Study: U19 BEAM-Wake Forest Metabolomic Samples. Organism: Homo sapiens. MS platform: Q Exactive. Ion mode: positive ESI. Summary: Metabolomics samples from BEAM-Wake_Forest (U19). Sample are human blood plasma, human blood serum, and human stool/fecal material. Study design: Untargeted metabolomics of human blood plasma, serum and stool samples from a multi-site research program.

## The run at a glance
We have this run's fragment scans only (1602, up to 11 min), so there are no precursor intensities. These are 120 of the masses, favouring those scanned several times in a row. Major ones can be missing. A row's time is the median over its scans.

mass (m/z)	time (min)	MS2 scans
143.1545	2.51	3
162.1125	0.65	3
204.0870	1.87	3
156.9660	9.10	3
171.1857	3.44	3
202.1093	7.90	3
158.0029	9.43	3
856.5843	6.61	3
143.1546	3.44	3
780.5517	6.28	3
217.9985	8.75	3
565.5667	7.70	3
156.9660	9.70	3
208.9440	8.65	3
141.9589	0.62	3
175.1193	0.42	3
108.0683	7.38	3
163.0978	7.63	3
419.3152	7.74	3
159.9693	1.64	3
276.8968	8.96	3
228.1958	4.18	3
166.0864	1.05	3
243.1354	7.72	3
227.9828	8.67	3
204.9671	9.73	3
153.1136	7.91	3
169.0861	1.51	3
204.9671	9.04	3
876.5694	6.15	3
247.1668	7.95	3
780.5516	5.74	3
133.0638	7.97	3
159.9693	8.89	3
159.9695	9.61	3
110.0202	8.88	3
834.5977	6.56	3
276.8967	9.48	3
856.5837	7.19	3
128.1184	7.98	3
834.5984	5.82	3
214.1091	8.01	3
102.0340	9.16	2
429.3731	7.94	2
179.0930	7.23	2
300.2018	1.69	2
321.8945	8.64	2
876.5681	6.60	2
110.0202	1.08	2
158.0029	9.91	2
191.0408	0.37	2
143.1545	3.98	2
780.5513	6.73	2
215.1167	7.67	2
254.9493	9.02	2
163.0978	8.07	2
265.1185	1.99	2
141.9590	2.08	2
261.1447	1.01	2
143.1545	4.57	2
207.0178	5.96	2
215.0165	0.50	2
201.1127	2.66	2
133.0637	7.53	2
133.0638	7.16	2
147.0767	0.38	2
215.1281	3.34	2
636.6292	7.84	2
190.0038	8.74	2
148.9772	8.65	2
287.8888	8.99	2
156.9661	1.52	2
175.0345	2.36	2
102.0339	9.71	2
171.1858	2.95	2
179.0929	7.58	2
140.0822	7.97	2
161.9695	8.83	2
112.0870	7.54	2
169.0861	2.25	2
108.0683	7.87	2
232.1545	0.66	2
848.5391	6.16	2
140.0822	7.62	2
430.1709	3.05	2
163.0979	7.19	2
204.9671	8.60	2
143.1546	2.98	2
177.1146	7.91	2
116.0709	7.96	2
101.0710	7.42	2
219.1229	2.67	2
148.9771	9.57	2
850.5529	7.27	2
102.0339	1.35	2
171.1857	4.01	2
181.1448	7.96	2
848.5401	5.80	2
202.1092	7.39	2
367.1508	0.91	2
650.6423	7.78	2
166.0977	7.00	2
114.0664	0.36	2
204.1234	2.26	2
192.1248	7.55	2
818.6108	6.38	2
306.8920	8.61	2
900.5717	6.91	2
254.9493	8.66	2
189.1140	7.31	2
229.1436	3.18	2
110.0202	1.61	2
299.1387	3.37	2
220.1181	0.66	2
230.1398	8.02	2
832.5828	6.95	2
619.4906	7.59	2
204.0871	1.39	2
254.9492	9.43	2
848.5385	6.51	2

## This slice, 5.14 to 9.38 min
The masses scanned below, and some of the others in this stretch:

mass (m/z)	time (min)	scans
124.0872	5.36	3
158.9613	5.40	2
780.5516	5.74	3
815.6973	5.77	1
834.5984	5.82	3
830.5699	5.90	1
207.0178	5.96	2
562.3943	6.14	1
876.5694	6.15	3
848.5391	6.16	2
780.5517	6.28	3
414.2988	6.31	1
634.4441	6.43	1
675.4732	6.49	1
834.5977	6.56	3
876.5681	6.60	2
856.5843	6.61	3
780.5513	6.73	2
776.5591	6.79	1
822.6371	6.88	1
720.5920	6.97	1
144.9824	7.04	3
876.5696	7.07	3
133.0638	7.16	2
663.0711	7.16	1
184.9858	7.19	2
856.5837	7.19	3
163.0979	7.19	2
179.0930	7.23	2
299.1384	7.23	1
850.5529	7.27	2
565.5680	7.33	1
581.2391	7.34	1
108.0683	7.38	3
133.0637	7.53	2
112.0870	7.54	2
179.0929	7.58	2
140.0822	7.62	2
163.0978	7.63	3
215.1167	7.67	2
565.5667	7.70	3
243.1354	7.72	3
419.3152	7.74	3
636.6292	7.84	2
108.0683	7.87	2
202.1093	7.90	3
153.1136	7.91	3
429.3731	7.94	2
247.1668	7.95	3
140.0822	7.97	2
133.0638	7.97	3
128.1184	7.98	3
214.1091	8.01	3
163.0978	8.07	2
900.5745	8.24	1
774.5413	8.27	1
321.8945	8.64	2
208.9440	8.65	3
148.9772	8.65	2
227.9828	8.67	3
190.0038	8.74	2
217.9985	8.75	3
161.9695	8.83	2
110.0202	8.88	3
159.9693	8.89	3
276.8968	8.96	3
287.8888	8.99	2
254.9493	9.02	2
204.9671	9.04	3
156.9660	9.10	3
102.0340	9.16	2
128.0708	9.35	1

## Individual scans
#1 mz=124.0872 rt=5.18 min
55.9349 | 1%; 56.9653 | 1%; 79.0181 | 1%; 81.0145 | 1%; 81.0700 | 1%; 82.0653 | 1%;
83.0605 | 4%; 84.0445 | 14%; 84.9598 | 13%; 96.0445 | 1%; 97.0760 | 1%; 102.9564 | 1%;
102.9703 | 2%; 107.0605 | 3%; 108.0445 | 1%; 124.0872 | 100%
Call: Ion formula probably C6H10N3+. This spectrum alone may not be enough to confirm it.

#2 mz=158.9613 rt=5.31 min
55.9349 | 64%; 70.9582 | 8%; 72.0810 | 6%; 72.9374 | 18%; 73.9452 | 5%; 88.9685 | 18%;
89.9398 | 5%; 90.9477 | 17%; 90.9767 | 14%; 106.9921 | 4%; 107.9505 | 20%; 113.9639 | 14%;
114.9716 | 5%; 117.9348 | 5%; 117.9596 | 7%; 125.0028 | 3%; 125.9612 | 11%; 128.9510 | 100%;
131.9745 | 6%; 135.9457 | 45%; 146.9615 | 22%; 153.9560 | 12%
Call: Likely salt cluster ion. (p = 0.80)

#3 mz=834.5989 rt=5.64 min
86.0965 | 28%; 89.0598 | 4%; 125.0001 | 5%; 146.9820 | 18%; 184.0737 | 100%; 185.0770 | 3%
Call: [M+H]+ of PC 40:6, C48H84NO8P. (p = 0.94).
Peak assignments:
  86.0965 C5H12N+
  125.0001 C2H6O4P+
  184.0737 C5H15NO4P+

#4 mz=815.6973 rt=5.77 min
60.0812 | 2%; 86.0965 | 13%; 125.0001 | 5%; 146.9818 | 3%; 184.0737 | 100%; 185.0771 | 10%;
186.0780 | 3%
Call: [M+H]+ of SM 42:1;O2, C47H95N2O6P. (p = 0.94).
Peak assignments:
  86.0965 C5H12N+
  125.0001 C2H6O4P+
  184.0737 C5H15NO4P+

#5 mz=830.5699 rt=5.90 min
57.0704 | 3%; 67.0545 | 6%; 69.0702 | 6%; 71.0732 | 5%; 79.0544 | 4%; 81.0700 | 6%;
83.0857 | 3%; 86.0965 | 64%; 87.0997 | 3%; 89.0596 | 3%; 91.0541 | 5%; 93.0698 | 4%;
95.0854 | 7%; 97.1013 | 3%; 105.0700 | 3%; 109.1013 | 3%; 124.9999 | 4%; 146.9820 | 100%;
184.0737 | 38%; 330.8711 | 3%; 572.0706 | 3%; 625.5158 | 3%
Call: Probably PC 38:5, C46H82NO8P, as [M+Na]+. (p = 0.80).
Peak assignments:
  67.0545 C5H7+
  69.0702 C5H9+
  79.0544 C6H7+
  81.0700 C6H9+
  86.0965 C5H12N+
  91.0541 C7H7+
  93.0698 C7H9+
  95.0854 C7H11+
  146.9820 C2H5NaO4P+

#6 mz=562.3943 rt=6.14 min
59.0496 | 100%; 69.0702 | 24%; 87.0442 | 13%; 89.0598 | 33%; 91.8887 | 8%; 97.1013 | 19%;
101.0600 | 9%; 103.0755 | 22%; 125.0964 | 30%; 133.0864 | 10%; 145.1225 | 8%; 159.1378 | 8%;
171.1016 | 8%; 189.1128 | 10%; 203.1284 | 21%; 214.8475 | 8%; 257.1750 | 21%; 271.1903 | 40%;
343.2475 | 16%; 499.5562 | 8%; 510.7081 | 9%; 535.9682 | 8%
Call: Ion formula probably C29H56NO9+. (p = 0.53).
Peak assignments:
  59.0496 C3H7O+
  69.0702 C5H9+
  87.0442 C4H7O2+
  89.0598 C4H9O2+
  97.1013 C7H13+
  101.0600 C5H9O2+
  103.0755 C5H11O2+
  125.0964 C8H13O+
  133.0864 C6H13O3+
  145.1225 C8H17O2+
  159.1378 C9H19O2+
  171.1016 C9H15O3+
  189.1128 C9H17O4+
  203.1284 C10H19O4+
  257.1750 C14H25O4+
  271.1903 C15H27O4+
  343.2475 C19H35O5+

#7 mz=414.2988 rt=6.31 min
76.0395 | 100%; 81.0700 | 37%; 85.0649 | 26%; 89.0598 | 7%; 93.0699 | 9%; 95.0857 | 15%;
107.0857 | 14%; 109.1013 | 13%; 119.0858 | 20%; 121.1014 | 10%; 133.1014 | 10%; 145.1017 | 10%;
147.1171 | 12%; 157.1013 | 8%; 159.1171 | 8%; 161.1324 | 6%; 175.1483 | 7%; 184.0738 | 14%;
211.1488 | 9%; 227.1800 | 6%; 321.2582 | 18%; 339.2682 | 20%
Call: Neutral losses: C2H5NO2 to 339.2682. Low-mass fragments fit 161.1324 C12H17+, 159.1171 C12H15+, 157.1013 C12H13+, 147.1171 C11H15+, 145.1017 C11H13+, 133.1014 C10H13+, 121.1014 C9H13+, 119.0858 C9H11+, 109.1013 C8H13+, 107.0857 C8H11+, 95.0857 C7H11+, 93.0699 C7H9+, 89.0598 C4H9O2+, 85.0649 C5H9O+, 81.0700 C6H9+, 76.0395 C2H6NO2+. Ranked ion formulas (unconfirmed): C19H45NO6P+ 0.18. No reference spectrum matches.

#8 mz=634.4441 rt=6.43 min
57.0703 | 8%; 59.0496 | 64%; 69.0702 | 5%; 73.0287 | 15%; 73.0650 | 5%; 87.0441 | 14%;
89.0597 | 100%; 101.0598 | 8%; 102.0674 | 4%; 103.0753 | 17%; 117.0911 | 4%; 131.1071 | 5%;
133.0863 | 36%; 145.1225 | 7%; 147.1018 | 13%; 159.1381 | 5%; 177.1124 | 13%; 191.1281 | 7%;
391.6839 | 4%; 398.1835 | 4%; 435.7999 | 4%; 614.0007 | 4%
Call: Ion formula probably C33H65NO8P+. (p = 0.57).
Peak assignments:
  57.0703 C4H9+
  59.0496 C3H7O+
  69.0702 C5H9+
  73.0287 C3H5O2+
  73.0650 C4H9O+
  87.0441 C4H7O2+
  101.0598 C5H9O2+
  103.0753 C5H11O2+
  117.0911 C6H13O2+
  131.1071 C7H15O2+
  145.1225 C8H17O2+
  147.1018 C7H15O3+
  159.1381 C9H19O2+
  191.1281 C9H19O4+

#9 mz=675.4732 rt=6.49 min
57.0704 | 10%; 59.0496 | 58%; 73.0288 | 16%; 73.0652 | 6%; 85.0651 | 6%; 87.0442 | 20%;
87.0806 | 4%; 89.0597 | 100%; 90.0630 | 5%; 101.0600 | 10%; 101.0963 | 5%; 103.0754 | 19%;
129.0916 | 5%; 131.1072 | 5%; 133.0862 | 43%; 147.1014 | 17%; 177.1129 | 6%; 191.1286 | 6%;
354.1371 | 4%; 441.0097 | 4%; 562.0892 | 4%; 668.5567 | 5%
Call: Low-mass fragments fit 147.1014 C7H15O3+, 133.0862 C6H13O3+, 131.1072 C7H15O2+, 103.0754 C5H11O2+, 101.0963 C6H13O+, 101.0600 C5H9O2+, 89.0597 C4H9O2+, 87.0442 C4H7O2+, 85.0651 C5H9O+, 73.0652 C4H9O+, 73.0288 C3H5O2+, 59.0496 C3H7O+, 57.0704 C4H9+. No confident formula. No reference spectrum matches.

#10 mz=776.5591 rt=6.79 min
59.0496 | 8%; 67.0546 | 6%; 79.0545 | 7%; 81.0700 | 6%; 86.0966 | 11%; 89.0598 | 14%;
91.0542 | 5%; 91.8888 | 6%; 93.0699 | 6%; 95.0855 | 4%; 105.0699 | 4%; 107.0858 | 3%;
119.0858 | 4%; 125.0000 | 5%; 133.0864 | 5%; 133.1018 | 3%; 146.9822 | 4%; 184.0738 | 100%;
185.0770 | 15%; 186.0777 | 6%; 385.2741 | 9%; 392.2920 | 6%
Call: The ion is C45H79NO7P+. (p = 0.93). Likely class: Glycerophospholipids.
Peak assignments:
  59.0496 C3H7O+
  67.0546 C5H7+
  79.0545 C6H7+
  81.0700 C6H9+
  86.0966 C5H12N+
  91.0542 C7H7+
  93.0699 C7H9+
  119.0858 C9H11+
  125.0000 C2H6O4P+
  184.0738 C5H15NO4P+
  385.2741 C25H37O3+
  392.2920 C20H43NO4P+

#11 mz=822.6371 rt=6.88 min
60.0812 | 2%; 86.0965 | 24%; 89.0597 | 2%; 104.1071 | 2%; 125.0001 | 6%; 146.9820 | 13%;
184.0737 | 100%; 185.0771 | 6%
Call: Probably PC O-40:5, C48H88NO7P, as [M+H]+. (p = 0.89).
Peak assignments:
  86.0965 C5H12N+
  125.0001 C2H6O4P+
  184.0737 C5H15NO4P+

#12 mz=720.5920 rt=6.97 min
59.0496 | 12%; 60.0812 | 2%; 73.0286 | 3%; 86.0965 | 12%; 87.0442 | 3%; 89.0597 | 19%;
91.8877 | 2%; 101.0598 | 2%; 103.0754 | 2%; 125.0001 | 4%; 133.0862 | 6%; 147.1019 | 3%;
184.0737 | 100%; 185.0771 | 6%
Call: Level 3: PC O-32:0 | C40H82NO7P | [M+H]+.
Peak assignments:
  59.0496 C3H7O+
  86.0965 C5H12N+
  184.0737 C5H15NO4P+

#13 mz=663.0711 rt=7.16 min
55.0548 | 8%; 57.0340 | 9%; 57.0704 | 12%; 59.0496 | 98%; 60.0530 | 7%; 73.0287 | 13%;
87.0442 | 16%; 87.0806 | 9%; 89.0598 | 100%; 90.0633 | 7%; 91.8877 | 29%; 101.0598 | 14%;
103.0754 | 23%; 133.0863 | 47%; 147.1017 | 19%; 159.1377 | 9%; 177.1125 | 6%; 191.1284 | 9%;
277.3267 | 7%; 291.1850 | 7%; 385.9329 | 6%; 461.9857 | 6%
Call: Low-mass fragments fit 159.1377 C9H19O2+, 147.1017 C7H15O3+, 133.0863 C6H13O3+, 103.0754 C5H11O2+, 101.0598 C5H9O2+, 89.0598 C4H9O2+, 87.0806 C5H11O+, 87.0442 C4H7O2+, 73.0287 C3H5O2+, 59.0496 C3H7O+, 57.0704 C4H9+, 57.0340 C3H5O+. No confident formula. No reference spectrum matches.

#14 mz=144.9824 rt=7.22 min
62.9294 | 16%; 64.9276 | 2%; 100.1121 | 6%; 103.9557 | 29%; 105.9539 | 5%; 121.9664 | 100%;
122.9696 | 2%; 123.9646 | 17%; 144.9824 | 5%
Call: Likely inorganic or metal-containing ion. (p = 0.80)

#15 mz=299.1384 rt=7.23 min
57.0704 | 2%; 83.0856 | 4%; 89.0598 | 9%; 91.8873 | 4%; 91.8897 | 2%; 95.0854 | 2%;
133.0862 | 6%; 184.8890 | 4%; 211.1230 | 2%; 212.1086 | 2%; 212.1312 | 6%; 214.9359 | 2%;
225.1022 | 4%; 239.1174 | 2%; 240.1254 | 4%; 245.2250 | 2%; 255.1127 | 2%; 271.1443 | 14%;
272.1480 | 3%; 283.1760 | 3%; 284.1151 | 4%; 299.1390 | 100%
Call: Likely formula C17H18N2O3 ([M+H]+, ion C17H19N2O3+). (p = 0.84).
Peak assignments:
  57.0704 C4H9+
  83.0856 C6H11+
  95.0854 C7H11+
  211.1230 C14H15N2+
  212.1312 C14H16N2+•
  225.1022 C14H13N2O+
  239.1174 C15H15N2O+
  240.1254 C15H16N2O+•
  255.1127 C15H15N2O2+
  271.1443 C16H19N2O2+
  284.1151 C16H16N2O3+•
  299.1390 precursor

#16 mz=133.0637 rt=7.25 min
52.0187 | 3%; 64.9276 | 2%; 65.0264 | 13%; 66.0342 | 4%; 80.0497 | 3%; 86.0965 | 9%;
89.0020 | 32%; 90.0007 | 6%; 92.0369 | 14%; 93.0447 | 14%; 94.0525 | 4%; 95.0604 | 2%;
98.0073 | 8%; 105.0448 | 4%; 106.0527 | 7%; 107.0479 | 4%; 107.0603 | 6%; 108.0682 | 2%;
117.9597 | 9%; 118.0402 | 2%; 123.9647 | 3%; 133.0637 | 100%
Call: Neutral losses: HCN to 106.0527. Low-mass fragments fit 118.0402 C6H4N3+, 105.0448 C6H5N2+, 93.0447 C5H5N2+, 86.0965 C5H12N+, 66.0342 C4H4N+. No confident formula. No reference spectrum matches.

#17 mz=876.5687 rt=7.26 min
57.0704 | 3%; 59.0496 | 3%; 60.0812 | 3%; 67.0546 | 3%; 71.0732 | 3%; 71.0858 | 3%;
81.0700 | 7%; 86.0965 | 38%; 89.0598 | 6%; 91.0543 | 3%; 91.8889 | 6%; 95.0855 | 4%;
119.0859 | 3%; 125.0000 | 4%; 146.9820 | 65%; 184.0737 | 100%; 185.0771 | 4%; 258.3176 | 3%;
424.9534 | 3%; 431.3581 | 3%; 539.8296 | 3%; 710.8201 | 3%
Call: Low-mass fragments fit 89.0598 C4H9O2+, 86.0965 C5H12N+, 81.0700 C6H9+. No confident formula. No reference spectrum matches.

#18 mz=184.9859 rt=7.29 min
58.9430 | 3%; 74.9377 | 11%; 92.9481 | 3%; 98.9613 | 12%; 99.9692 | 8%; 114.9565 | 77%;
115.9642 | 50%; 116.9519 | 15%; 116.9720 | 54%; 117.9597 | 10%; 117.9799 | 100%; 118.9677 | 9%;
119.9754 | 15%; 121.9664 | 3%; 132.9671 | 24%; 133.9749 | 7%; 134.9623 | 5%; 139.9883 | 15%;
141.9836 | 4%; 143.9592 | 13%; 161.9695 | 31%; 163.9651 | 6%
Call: Likely inorganic or metal-containing ion. (p = 0.80)

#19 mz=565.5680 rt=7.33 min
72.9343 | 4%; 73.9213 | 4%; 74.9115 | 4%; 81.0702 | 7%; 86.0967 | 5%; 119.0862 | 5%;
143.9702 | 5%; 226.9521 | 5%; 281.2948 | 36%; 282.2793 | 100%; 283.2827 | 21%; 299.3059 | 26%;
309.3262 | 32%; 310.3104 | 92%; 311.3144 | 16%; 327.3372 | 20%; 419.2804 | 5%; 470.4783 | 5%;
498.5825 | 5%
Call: Likely N-[2-(hexadecanoylamino)ethyl]octadecanamide, CCCCCCCCCCCCCCCCCC(=O)NCCNC(=O)CCCCCCCCCCCCCCC or a close isomer (C36H72N2O2, [M+H]+). (p = 0.73). Likely class: Fatty Acyls.
Peak assignments:
  81.0702 C6H9+
  86.0967 C5H12N+
  119.0862 C9H11+
  281.2948 C18H37N2+
  282.2793 C18H36NO+
  299.3059 C18H39N2O+
  309.3262 C20H41N2+
  310.3104 C20H40NO+
  327.3372 C20H43N2O+

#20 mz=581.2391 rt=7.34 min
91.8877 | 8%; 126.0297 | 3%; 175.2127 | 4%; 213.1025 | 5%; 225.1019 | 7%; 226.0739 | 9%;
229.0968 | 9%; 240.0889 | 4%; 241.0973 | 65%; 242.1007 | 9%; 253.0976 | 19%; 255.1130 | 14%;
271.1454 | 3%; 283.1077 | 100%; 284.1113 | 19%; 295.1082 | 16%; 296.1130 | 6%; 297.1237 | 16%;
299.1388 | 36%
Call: No confident formula. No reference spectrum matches.

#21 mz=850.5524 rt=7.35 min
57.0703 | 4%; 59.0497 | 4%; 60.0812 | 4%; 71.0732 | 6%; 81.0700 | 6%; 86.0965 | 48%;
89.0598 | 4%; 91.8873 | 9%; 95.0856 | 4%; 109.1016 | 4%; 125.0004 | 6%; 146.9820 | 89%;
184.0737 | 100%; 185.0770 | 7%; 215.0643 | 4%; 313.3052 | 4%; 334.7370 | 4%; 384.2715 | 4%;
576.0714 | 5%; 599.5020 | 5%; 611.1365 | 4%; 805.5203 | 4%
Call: Low-mass fragments fit 86.0965 C5H12N+, 81.0700 C6H9+. No confident formula. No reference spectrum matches.

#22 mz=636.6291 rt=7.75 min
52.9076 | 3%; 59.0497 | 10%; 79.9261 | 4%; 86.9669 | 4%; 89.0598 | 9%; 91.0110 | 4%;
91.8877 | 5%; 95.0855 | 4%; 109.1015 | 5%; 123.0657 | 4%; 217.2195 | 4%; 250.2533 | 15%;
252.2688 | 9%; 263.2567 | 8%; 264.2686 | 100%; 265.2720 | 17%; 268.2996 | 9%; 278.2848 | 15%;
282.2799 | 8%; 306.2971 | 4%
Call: The fragments point to ceramide: Cer 18:1;O2/23:0, C41H81NO3, [M+H]+.
Peak assignments:
  59.0497 C3H7O+
  95.0855 C7H11+
  109.1015 C8H13+
  250.2533 C17H32N+
  252.2688 C17H34N+
  264.2686 C18H34N+
  268.2996 C18H38N+
  278.2848 C19H36N+
  282.2799 C18H36NO+

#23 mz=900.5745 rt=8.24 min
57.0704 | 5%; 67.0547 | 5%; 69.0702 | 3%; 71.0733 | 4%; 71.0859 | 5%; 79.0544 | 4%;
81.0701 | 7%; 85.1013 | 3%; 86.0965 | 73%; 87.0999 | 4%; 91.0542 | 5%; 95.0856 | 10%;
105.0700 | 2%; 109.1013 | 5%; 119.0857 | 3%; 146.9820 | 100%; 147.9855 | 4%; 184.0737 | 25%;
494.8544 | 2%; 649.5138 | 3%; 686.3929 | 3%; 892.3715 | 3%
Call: Ion formula probably C49H84NNaO10P+. This ion alone may not settle the call. (p = 0.84).
Peak assignments:
  57.0704 C4H9+
  67.0547 C5H7+
  71.0859 C5H11+
  81.0701 C6H9+
  86.0965 C5H12N+
  91.0542 C7H7+
  95.0856 C7H11+
  109.1013 C8H13+
  146.9820 C2H5NaO4P+

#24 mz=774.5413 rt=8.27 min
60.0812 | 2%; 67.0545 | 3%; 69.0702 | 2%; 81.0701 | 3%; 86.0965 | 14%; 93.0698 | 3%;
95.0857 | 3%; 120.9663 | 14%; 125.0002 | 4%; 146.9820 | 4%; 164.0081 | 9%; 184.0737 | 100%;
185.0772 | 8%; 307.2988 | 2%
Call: Ion formula probably C45H77NO7P+. A better scan would help confirm this. (p = 0.70).
Peak assignments:
  86.0965 C5H12N+
  125.0002 C2H6O4P+
  184.0737 C5H15NO4P+

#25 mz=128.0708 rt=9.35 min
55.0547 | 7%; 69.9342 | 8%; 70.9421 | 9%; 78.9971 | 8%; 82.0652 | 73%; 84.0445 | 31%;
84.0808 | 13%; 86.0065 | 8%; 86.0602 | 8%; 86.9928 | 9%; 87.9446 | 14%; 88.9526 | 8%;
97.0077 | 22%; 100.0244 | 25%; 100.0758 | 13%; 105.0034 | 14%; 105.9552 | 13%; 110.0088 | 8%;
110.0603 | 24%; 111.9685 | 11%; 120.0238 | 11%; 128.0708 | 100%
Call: The ion is C6H10NO2+.

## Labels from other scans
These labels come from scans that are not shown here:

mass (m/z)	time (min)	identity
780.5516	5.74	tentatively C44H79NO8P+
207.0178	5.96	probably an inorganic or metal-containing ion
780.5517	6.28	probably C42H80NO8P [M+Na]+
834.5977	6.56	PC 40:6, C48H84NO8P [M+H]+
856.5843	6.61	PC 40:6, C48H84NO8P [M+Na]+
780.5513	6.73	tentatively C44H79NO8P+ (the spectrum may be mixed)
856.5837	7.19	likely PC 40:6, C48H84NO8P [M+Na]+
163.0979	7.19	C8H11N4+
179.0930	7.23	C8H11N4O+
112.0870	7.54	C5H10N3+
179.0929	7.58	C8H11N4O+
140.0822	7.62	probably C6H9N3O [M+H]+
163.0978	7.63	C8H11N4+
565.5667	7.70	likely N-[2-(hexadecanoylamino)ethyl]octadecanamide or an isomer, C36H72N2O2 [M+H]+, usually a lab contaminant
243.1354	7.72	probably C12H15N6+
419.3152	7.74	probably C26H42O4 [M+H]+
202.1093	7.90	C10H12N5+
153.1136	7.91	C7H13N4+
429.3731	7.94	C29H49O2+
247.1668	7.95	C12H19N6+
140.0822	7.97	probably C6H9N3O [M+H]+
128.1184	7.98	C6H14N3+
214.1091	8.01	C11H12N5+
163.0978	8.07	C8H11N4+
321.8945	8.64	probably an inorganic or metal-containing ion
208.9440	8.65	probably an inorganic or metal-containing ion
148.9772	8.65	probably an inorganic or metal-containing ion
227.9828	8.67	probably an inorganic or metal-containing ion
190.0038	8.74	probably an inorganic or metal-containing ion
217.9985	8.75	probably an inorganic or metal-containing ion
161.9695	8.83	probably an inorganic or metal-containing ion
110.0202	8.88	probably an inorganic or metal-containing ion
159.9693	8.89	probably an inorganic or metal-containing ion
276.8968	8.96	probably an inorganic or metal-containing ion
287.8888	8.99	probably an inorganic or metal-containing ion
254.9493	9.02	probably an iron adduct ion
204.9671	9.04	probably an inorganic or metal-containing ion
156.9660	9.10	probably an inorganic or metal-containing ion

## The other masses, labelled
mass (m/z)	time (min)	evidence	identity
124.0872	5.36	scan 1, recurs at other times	tentatively C6H10N3+ (perhaps background, or a peak's tail)
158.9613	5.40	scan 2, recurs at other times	probably a salt cluster ion (perhaps background, or a peak's tail)
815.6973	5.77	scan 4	SM 42:1;O2, C47H95N2O6P [M+H]+
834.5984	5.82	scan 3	PC 40:6, C48H84NO8P [M+H]+
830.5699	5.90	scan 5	likely PC 38:5, C46H82NO8P [M+Na]+
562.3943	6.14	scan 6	tentatively C29H56NO9+
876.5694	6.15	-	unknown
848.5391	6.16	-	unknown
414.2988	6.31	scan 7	unknown
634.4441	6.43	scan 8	tentatively C33H65NO8P+
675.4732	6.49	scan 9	unknown
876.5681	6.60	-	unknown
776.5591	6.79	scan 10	C45H79NO7P+
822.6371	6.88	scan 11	likely PC O-40:5, C48H88NO7P [M+H]+
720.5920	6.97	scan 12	PC O-32:0, C40H82NO7P [M+H]+
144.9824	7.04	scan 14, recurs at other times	probably an inorganic or metal-containing ion (perhaps background, or a peak's tail)
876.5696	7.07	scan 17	unknown
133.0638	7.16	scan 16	unknown
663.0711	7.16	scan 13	unknown
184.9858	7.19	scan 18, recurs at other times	probably an inorganic or metal-containing ion (perhaps background, or a peak's tail)
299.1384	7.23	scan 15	probably C17H18N2O3 [M+H]+
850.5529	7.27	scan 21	unknown
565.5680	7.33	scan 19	likely N-[2-(hexadecanoylamino)ethyl]octadecanamide or an isomer, C36H72N2O2 [M+H]+, usually a lab contaminant
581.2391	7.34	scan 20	unknown
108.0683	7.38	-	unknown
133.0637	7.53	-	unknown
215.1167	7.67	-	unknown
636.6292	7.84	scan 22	Cer 18:1;O2/23:0, C41H81NO3 [M+H]+
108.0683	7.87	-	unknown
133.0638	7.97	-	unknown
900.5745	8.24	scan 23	tentatively C49H84NNaO10P+
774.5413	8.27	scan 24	tentatively C45H77NO7P+
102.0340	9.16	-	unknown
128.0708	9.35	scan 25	probably C6H10NO2+